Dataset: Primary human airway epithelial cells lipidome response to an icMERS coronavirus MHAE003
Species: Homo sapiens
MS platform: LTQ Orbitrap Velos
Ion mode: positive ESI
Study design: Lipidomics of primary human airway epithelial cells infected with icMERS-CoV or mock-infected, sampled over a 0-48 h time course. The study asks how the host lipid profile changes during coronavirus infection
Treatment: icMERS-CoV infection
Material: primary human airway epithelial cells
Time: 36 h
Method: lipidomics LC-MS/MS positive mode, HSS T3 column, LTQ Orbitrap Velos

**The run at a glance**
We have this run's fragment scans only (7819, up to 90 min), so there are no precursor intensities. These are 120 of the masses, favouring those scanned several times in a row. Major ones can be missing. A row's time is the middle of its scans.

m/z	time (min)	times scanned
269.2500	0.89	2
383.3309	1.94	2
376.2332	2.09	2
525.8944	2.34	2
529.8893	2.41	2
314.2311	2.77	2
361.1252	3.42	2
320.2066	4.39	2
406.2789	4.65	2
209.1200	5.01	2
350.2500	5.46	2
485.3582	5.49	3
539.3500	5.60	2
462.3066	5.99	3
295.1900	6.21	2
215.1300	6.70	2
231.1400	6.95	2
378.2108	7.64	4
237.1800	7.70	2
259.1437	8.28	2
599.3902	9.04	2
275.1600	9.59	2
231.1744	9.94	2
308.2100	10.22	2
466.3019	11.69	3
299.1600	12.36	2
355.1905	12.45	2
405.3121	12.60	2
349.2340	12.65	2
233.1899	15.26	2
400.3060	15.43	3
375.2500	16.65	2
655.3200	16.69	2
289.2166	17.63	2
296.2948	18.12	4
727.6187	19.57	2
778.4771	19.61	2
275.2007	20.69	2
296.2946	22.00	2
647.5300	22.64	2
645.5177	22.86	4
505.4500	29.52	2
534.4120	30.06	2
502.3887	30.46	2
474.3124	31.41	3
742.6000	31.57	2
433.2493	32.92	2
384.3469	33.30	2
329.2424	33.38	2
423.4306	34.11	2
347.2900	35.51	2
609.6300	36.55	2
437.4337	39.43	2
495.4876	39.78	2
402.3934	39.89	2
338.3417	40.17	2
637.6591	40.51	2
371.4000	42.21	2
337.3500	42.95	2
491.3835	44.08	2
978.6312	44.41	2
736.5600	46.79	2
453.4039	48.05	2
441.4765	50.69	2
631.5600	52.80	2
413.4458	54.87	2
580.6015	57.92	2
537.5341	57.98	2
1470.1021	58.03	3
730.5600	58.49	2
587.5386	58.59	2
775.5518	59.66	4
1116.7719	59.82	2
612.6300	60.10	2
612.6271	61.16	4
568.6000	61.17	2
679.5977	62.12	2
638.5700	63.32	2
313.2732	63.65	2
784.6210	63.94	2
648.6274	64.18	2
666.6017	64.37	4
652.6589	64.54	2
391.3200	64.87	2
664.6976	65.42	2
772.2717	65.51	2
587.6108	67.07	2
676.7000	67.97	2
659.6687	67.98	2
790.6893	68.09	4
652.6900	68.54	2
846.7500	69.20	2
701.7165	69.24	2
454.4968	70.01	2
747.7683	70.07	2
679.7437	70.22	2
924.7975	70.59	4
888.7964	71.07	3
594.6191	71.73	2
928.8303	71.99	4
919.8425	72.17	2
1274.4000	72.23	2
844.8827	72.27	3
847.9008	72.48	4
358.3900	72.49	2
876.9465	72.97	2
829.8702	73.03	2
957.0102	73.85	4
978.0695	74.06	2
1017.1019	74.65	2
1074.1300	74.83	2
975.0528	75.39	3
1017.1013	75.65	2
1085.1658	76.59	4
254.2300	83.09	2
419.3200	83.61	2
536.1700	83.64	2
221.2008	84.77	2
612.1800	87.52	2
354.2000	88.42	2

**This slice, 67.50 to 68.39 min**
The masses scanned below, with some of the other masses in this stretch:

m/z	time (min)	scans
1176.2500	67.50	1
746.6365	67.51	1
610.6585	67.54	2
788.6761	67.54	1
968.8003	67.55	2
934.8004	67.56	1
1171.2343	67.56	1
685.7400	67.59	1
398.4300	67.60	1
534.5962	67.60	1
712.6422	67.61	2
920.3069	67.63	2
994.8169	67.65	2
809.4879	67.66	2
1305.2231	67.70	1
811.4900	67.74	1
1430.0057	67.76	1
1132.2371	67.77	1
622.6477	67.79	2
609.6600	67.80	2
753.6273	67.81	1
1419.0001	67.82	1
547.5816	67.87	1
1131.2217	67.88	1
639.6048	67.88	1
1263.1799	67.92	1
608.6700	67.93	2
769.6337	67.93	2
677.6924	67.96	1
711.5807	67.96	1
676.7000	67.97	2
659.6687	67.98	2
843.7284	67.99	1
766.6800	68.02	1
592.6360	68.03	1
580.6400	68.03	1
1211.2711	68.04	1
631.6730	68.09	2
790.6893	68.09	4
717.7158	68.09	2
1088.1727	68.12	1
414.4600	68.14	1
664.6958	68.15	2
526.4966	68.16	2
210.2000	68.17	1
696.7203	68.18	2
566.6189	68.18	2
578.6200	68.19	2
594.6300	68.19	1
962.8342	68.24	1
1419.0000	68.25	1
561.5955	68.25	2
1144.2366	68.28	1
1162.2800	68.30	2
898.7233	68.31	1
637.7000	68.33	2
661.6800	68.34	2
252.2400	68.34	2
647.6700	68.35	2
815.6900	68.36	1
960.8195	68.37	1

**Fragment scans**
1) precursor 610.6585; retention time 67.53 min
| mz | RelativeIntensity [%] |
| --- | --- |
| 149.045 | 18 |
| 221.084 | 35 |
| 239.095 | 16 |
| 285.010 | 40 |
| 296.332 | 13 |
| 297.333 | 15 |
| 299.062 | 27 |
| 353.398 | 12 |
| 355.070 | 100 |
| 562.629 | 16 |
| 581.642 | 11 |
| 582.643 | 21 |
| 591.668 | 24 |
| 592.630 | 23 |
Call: Likely siloxane background ion. Estimated probability 0.95.

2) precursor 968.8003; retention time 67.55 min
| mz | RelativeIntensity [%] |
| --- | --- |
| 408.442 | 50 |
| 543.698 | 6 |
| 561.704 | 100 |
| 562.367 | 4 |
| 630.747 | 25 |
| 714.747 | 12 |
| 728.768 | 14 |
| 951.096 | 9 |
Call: Ion formula probably C57H111NO8P+. This scan alone may not settle the call.

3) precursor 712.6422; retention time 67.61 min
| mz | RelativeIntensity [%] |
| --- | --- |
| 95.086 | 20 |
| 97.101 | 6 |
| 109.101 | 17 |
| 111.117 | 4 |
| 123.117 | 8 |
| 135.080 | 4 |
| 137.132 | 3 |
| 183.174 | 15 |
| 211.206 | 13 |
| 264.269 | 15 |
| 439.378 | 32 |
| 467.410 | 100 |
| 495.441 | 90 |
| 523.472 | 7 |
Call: Lipid: TG 40:0 (C43H82O6, [M+NH4]+). Sum composition; the individual chains are not resolved.
Peaks: 523.472 C33H63O4+ (loss of C10H23NO2); 495.441 C31H59O4+; 467.410 C29H55O4+; 439.378 C27H51O4+; 264.269 C18H34N+; 211.206 C14H27O+; 183.174 C12H23O+; 123.117 C9H15+; 109.101 C8H13+; 97.101 C7H13+; 95.086 C7H11+

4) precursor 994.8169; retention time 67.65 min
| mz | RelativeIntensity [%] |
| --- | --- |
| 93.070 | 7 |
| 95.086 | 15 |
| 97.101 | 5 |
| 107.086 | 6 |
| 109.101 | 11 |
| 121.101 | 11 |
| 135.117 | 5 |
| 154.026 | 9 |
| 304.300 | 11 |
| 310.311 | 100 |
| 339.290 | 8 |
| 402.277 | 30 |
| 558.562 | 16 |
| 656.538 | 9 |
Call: C59H113NO8P+; most likely C59H112NO8P as [M+H]+. No structure assigned. Estimated probability 0.77.
Peaks: 656.538 C38H75NO5P+; 558.562 C38H72NO+; 339.290 C21H39O3+; 310.311 C20H40NO+; 304.300 C21H38N+; 154.026 C3H9NO4P+; 135.117 C10H15+; 121.101 C9H13+; 109.101 C8H13+; 107.086 C8H11+; 97.101 C7H13+; 95.086 C7H11+; 93.070 C7H9+

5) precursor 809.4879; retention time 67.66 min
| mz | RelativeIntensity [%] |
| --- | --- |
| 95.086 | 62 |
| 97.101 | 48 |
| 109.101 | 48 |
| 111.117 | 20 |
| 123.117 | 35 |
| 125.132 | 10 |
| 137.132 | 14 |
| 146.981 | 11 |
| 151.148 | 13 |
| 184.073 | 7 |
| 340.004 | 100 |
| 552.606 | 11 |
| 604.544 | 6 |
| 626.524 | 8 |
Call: Fragments with one fitting formula: 151.148 C11H19+, 137.132 C10H17+, 125.132 C9H17+, 123.117 C9H15+, 111.117 C8H15+, 109.101 C8H13+, 97.101 C7H13+, 95.086 C7H11+.

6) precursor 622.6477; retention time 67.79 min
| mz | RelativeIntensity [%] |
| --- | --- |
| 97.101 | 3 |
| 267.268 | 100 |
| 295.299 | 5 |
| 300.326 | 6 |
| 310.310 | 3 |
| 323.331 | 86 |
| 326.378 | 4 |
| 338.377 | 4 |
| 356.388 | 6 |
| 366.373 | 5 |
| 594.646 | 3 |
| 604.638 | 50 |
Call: Ion formula probably C41H84NO2+. Estimated probability 0.86.
Peaks: 604.638 C41H82NO+ (loss of H2O); 366.373 C24H48NO+; 356.388 C23H50NO+; 323.331 C22H43O+; 300.326 C19H42NO+; 295.299 C20H39O+; 267.268 C18H35O+

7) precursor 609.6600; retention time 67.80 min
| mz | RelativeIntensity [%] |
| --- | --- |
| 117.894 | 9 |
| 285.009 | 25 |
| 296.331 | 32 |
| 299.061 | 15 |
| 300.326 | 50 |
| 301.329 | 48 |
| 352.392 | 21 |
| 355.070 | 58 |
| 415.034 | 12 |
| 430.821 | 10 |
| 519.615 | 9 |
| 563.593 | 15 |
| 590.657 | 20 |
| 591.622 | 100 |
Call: Likely inorganic or metal-containing ion. This scan alone may not settle the call. Estimated probability 0.78.

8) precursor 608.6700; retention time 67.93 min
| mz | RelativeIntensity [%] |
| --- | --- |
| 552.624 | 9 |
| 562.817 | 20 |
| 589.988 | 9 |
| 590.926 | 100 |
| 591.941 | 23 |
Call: Ion formula probably C41H86NO+.

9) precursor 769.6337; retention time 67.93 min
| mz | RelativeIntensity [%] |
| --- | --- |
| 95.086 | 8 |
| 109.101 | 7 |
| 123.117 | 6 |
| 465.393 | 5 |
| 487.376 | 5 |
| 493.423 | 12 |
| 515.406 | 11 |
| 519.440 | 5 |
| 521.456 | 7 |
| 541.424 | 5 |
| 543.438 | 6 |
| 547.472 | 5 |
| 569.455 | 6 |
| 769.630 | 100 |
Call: Fragments with one fitting formula: 123.117 C9H15+, 109.101 C8H13+, 95.086 C7H11+.

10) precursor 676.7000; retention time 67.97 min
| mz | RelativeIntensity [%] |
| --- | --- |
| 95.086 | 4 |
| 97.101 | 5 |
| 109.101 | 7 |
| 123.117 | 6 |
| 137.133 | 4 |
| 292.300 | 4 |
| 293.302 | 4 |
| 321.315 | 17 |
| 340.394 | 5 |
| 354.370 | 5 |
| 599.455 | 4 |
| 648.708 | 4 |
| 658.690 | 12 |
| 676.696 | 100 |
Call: Ranked ion formulas (unconfirmed): C45H90NO2+ 0.71. If C45H90NO2+: fragments: 658.690 C45H88NO+, 354.370 C23H48NO+, 340.394 C23H50N+, 321.315 C22H41O+, 292.300 C20H38N+, 137.133 C10H17+, 123.117 C9H15+, 109.101 C8H13+, 97.101 C7H13+, 95.086 C7H11+. Neutral losses: H2O to 658.690, CO to 648.708.

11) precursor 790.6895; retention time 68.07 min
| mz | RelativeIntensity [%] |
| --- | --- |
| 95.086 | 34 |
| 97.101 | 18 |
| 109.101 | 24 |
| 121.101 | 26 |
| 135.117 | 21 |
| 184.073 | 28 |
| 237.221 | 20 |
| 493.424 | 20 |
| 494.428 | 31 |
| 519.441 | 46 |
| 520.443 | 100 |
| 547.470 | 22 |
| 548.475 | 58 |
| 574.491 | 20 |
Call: triacylglycerol; TG 46:3; C49H88O6; [M+NH4]+.
Peaks: 547.470 C35H63O4+; 519.441 C33H59O4+; 493.424 C31H57O4+; 237.221 C16H29O+; 135.117 C10H15+; 121.101 C9H13+; 109.101 C8H13+; 97.101 C7H13+; 95.086 C7H11+

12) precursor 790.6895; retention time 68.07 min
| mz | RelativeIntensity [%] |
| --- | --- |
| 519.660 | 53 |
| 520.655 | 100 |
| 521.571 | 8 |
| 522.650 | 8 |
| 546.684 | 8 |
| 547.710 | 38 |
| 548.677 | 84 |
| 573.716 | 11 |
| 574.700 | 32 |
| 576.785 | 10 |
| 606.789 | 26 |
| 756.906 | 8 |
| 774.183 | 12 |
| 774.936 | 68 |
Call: Ion formula probably C49H92NO6+.

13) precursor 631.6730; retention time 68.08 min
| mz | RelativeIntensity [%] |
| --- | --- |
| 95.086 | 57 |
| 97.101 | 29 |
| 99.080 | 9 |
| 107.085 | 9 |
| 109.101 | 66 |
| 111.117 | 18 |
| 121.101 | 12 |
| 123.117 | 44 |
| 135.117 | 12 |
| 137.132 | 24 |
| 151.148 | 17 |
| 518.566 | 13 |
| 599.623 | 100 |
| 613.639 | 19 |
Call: Fragments with one fitting formula: 151.148 C11H19+, 137.132 C10H17+, 135.117 C10H15+, 123.117 C9H15+, 121.101 C9H13+, 111.117 C8H15+, 109.101 C8H13+, 107.085 C8H11+, 97.101 C7H13+, 95.086 C7H11+.

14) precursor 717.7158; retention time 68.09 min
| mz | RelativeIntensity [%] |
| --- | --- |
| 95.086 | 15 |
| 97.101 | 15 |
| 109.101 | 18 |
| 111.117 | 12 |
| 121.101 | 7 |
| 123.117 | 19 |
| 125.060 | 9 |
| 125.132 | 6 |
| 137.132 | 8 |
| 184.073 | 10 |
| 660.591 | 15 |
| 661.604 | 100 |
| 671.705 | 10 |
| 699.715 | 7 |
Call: Fragments with one fitting formula: 137.132 C10H17+, 125.132 C9H17+, 123.117 C9H15+, 121.101 C9H13+, 111.117 C8H15+, 109.101 C8H13+, 97.101 C7H13+, 95.086 C7H11+.

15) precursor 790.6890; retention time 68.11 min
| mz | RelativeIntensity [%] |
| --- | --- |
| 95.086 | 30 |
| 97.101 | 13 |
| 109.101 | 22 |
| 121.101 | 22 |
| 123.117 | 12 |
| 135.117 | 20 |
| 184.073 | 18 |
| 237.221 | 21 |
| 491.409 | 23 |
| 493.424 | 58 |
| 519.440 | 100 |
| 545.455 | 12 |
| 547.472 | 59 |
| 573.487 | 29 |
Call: [M+NH4]+ of TG 46:3, C49H88O6 (rule-based lipid annotation).
Peaks: 573.487 C37H65O4+; 547.472 C35H63O4+; 545.455 C35H61O4+; 519.440 C33H59O4+; 493.424 C31H57O4+; 491.409 C31H55O4+; 237.221 C16H29O+; 135.117 C10H15+; 123.117 C9H15+; 121.101 C9H13+; 109.101 C8H13+; 97.101 C7H13+; 95.086 C7H11+

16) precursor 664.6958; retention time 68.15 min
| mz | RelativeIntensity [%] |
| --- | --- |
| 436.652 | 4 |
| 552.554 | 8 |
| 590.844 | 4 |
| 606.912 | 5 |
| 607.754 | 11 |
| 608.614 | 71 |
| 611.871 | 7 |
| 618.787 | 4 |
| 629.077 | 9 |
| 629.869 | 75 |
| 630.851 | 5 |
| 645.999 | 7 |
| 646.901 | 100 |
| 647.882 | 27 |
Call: Ion formula probably C44H90NO2+. This scan alone may not settle the call. Much of the strong signal is not assigned to this ion.

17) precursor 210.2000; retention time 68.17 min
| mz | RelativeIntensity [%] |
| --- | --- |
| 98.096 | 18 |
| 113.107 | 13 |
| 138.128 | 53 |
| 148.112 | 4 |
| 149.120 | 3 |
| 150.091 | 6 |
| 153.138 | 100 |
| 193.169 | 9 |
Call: Unassigned.

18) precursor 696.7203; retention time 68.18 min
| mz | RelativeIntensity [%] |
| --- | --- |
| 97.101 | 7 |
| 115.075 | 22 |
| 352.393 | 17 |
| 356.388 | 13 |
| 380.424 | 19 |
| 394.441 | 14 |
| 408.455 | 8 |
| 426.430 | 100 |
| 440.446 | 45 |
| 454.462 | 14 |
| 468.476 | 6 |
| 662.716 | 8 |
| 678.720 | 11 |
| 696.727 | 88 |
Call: Ranked ion formulas (unconfirmed): C45H94NO3+ 0.39. Fragments with one fitting formula: 97.101 C7H13+.

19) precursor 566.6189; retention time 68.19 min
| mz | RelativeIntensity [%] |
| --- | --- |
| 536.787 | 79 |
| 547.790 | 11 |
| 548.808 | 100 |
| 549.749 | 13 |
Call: Likely inorganic or metal-containing ion. This scan alone may not settle the call. Estimated probability 0.72.

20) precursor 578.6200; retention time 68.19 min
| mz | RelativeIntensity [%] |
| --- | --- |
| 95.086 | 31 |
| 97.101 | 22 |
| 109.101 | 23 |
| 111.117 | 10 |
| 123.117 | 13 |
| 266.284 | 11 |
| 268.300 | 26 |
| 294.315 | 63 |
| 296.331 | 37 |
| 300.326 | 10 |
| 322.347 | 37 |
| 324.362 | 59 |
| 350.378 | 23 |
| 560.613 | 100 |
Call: C39H80NO+; most likely C39H79NO as [M+H]+. No structure assigned. Estimated probability 0.82.
Peaks: 560.613 C39H78N+ (loss of H2O); 350.378 C24H48N+; 324.362 C22H46N+; 322.347 C22H44N+; 300.326 C19H42NO+; 296.331 C20H42N+; 294.315 C20H40N+; 268.300 C18H38N+; 266.284 C18H36N+; 123.117 C9H15+; 111.117 C8H15+; 109.101 C8H13+; 97.101 C7H13+; 95.086 C7H11+

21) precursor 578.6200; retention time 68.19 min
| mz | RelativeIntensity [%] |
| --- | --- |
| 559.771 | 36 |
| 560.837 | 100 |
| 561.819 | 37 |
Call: The ion is C39H80NO+. This scan alone may not settle the call.

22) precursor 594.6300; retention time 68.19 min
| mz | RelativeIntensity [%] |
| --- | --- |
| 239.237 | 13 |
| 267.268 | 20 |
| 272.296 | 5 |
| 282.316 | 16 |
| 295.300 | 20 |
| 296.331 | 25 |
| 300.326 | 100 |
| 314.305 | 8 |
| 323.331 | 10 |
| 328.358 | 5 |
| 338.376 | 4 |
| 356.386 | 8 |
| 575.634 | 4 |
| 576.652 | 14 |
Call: Ranked ion formulas (unconfirmed): C38H80N3O+ 0.18.

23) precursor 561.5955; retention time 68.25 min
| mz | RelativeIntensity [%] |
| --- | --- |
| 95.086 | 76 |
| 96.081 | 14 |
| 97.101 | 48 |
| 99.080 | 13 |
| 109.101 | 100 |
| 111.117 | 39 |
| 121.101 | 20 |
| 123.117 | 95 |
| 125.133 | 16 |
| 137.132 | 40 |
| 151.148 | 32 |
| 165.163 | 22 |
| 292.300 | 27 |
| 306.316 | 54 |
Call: Ion formula probably C39H77O+. This scan alone may not settle the call. Estimated probability 0.67.
Chance of each structure for C39H76O [M+H]+: nonatriacont-30-en-2-one, CCCCCCCCC=CCCCCCCCCCCCCCCCCCCCCCCCCCCCC(C)=O 0.29; nonatriaconta-9,30-dien-20-ol, CCCCCCCCC=CCCCCCCCCCC(O)CCCCCCCCCC=CCCCCCCCC 0.04; none of these 0.67
Peaks: 165.163 C12H21+; 151.148 C11H19+; 137.132 C10H17+; 125.133 C9H17+; 123.117 C9H15+; 121.101 C9H13+; 111.117 C8H15+; 109.101 C8H13+; 99.080 C6H11O+; 97.101 C7H13+; 95.086 C7H11+

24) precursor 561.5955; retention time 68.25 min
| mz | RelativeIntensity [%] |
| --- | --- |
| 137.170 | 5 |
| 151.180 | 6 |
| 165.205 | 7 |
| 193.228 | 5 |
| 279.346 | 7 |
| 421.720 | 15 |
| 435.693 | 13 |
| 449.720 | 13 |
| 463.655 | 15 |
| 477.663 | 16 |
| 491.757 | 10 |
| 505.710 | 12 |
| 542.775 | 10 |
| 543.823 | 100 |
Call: Ion formula probably C39H77O+. This scan alone may not settle the call.

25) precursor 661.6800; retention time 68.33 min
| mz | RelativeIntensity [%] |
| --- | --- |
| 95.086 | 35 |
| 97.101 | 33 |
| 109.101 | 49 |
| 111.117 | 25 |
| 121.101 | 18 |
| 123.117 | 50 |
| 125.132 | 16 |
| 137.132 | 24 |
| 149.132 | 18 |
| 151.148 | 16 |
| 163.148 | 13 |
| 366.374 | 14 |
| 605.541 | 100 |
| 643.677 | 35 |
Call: Fragments with one fitting formula: 163.148 C12H19+, 151.148 C11H19+, 149.132 C11H17+, 137.132 C10H17+, 125.132 C9H17+, 123.117 C9H15+, 121.101 C9H13+, 111.117 C8H15+, 109.101 C8H13+, 97.101 C7H13+, 95.086 C7H11+.

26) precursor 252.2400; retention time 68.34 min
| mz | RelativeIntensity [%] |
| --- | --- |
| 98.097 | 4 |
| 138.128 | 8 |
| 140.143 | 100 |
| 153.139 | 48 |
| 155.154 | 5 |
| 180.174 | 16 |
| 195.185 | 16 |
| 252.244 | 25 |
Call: C15H30N3+; most likely C15H29N3 as [M+H]+. No structure assigned. Estimated probability 0.76.
Peaks: 252.244 precursor; 195.185 C12H23N2+ (loss of C3H7N); 180.174 C12H22N+ (loss of C3H8N2); 155.154 C9H19N2+ (loss of C6H11N); 153.139 C9H17N2+ (loss of C6H13N); 140.143 C9H18N+ (loss of C6H12N2); 138.128 C9H16N+ (loss of C6H14N2)

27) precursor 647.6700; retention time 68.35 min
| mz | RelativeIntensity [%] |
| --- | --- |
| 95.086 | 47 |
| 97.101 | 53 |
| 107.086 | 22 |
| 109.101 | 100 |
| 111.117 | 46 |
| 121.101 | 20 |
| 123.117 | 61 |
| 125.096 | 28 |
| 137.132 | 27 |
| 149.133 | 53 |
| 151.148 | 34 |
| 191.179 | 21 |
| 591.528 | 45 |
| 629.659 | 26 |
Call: Ion formula probably C44H87O2+. Estimated probability 0.81.
Peaks: 629.659 C44H85O+ (loss of H2O); 191.179 C14H23+; 151.148 C11H19+; 149.133 C11H17+; 137.132 C10H17+; 125.096 C8H13O+; 123.117 C9H15+; 121.101 C9H13+; 111.117 C8H15+; 109.101 C8H13+; 107.086 C8H11+; 97.101 C7H13+; 95.086 C7H11+

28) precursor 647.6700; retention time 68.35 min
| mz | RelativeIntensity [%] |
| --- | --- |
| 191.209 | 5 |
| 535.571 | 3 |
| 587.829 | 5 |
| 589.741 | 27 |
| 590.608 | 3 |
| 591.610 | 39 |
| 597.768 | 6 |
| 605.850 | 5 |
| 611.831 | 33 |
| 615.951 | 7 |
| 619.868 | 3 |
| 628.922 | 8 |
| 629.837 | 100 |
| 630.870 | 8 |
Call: Ion formula probably C44H87O2+. This scan alone may not settle the call.

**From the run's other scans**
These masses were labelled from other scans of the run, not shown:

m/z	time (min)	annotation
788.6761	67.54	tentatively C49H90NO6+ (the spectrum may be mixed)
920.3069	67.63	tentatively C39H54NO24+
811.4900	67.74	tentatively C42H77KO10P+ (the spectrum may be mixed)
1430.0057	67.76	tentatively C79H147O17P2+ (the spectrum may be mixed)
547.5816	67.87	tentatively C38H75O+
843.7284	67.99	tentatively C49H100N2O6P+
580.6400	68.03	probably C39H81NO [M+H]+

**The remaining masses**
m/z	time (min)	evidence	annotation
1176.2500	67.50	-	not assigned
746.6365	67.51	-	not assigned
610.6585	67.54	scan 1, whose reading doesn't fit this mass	not assigned
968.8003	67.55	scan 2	tentatively C57H111NO8P+
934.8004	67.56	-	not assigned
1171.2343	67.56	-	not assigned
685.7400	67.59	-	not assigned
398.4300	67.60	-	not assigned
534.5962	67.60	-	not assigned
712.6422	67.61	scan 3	TG 40:0, C43H82O6 [M+NH4]+
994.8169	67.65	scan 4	probably C59H112NO8P [M+H]+
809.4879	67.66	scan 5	not assigned
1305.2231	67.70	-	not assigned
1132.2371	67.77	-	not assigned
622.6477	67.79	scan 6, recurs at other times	tentatively C41H84NO2+ (perhaps background, or a peak's tail)
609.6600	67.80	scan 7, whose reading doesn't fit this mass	not assigned
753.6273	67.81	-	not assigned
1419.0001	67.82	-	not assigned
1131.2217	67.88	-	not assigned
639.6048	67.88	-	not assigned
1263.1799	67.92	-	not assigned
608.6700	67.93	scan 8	tentatively C41H86NO+
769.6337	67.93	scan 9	not assigned
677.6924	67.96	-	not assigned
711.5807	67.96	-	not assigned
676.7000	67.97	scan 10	not assigned
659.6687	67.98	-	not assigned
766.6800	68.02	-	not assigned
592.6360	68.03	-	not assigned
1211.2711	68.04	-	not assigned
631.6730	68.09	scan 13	not assigned
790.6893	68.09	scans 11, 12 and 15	TG 46:3, C49H88O6 [M+NH4]+
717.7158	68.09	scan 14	not assigned
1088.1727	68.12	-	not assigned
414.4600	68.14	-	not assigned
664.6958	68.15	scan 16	tentatively C44H90NO2+ (the spectrum may be mixed)
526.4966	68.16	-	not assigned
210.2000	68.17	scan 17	not assigned
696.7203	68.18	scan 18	not assigned
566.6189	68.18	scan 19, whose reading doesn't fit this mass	not assigned
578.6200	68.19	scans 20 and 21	probably C39H79NO [M+H]+
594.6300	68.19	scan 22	not assigned
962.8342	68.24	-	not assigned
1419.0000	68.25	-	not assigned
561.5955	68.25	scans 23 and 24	tentatively C39H77O+
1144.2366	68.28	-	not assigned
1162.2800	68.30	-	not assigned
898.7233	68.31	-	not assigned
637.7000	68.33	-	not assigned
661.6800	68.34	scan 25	not assigned
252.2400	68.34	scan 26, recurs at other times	probably C15H29N3 [M+H]+ (perhaps background, or a peak's tail)
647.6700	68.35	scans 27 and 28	tentatively C44H87O2+
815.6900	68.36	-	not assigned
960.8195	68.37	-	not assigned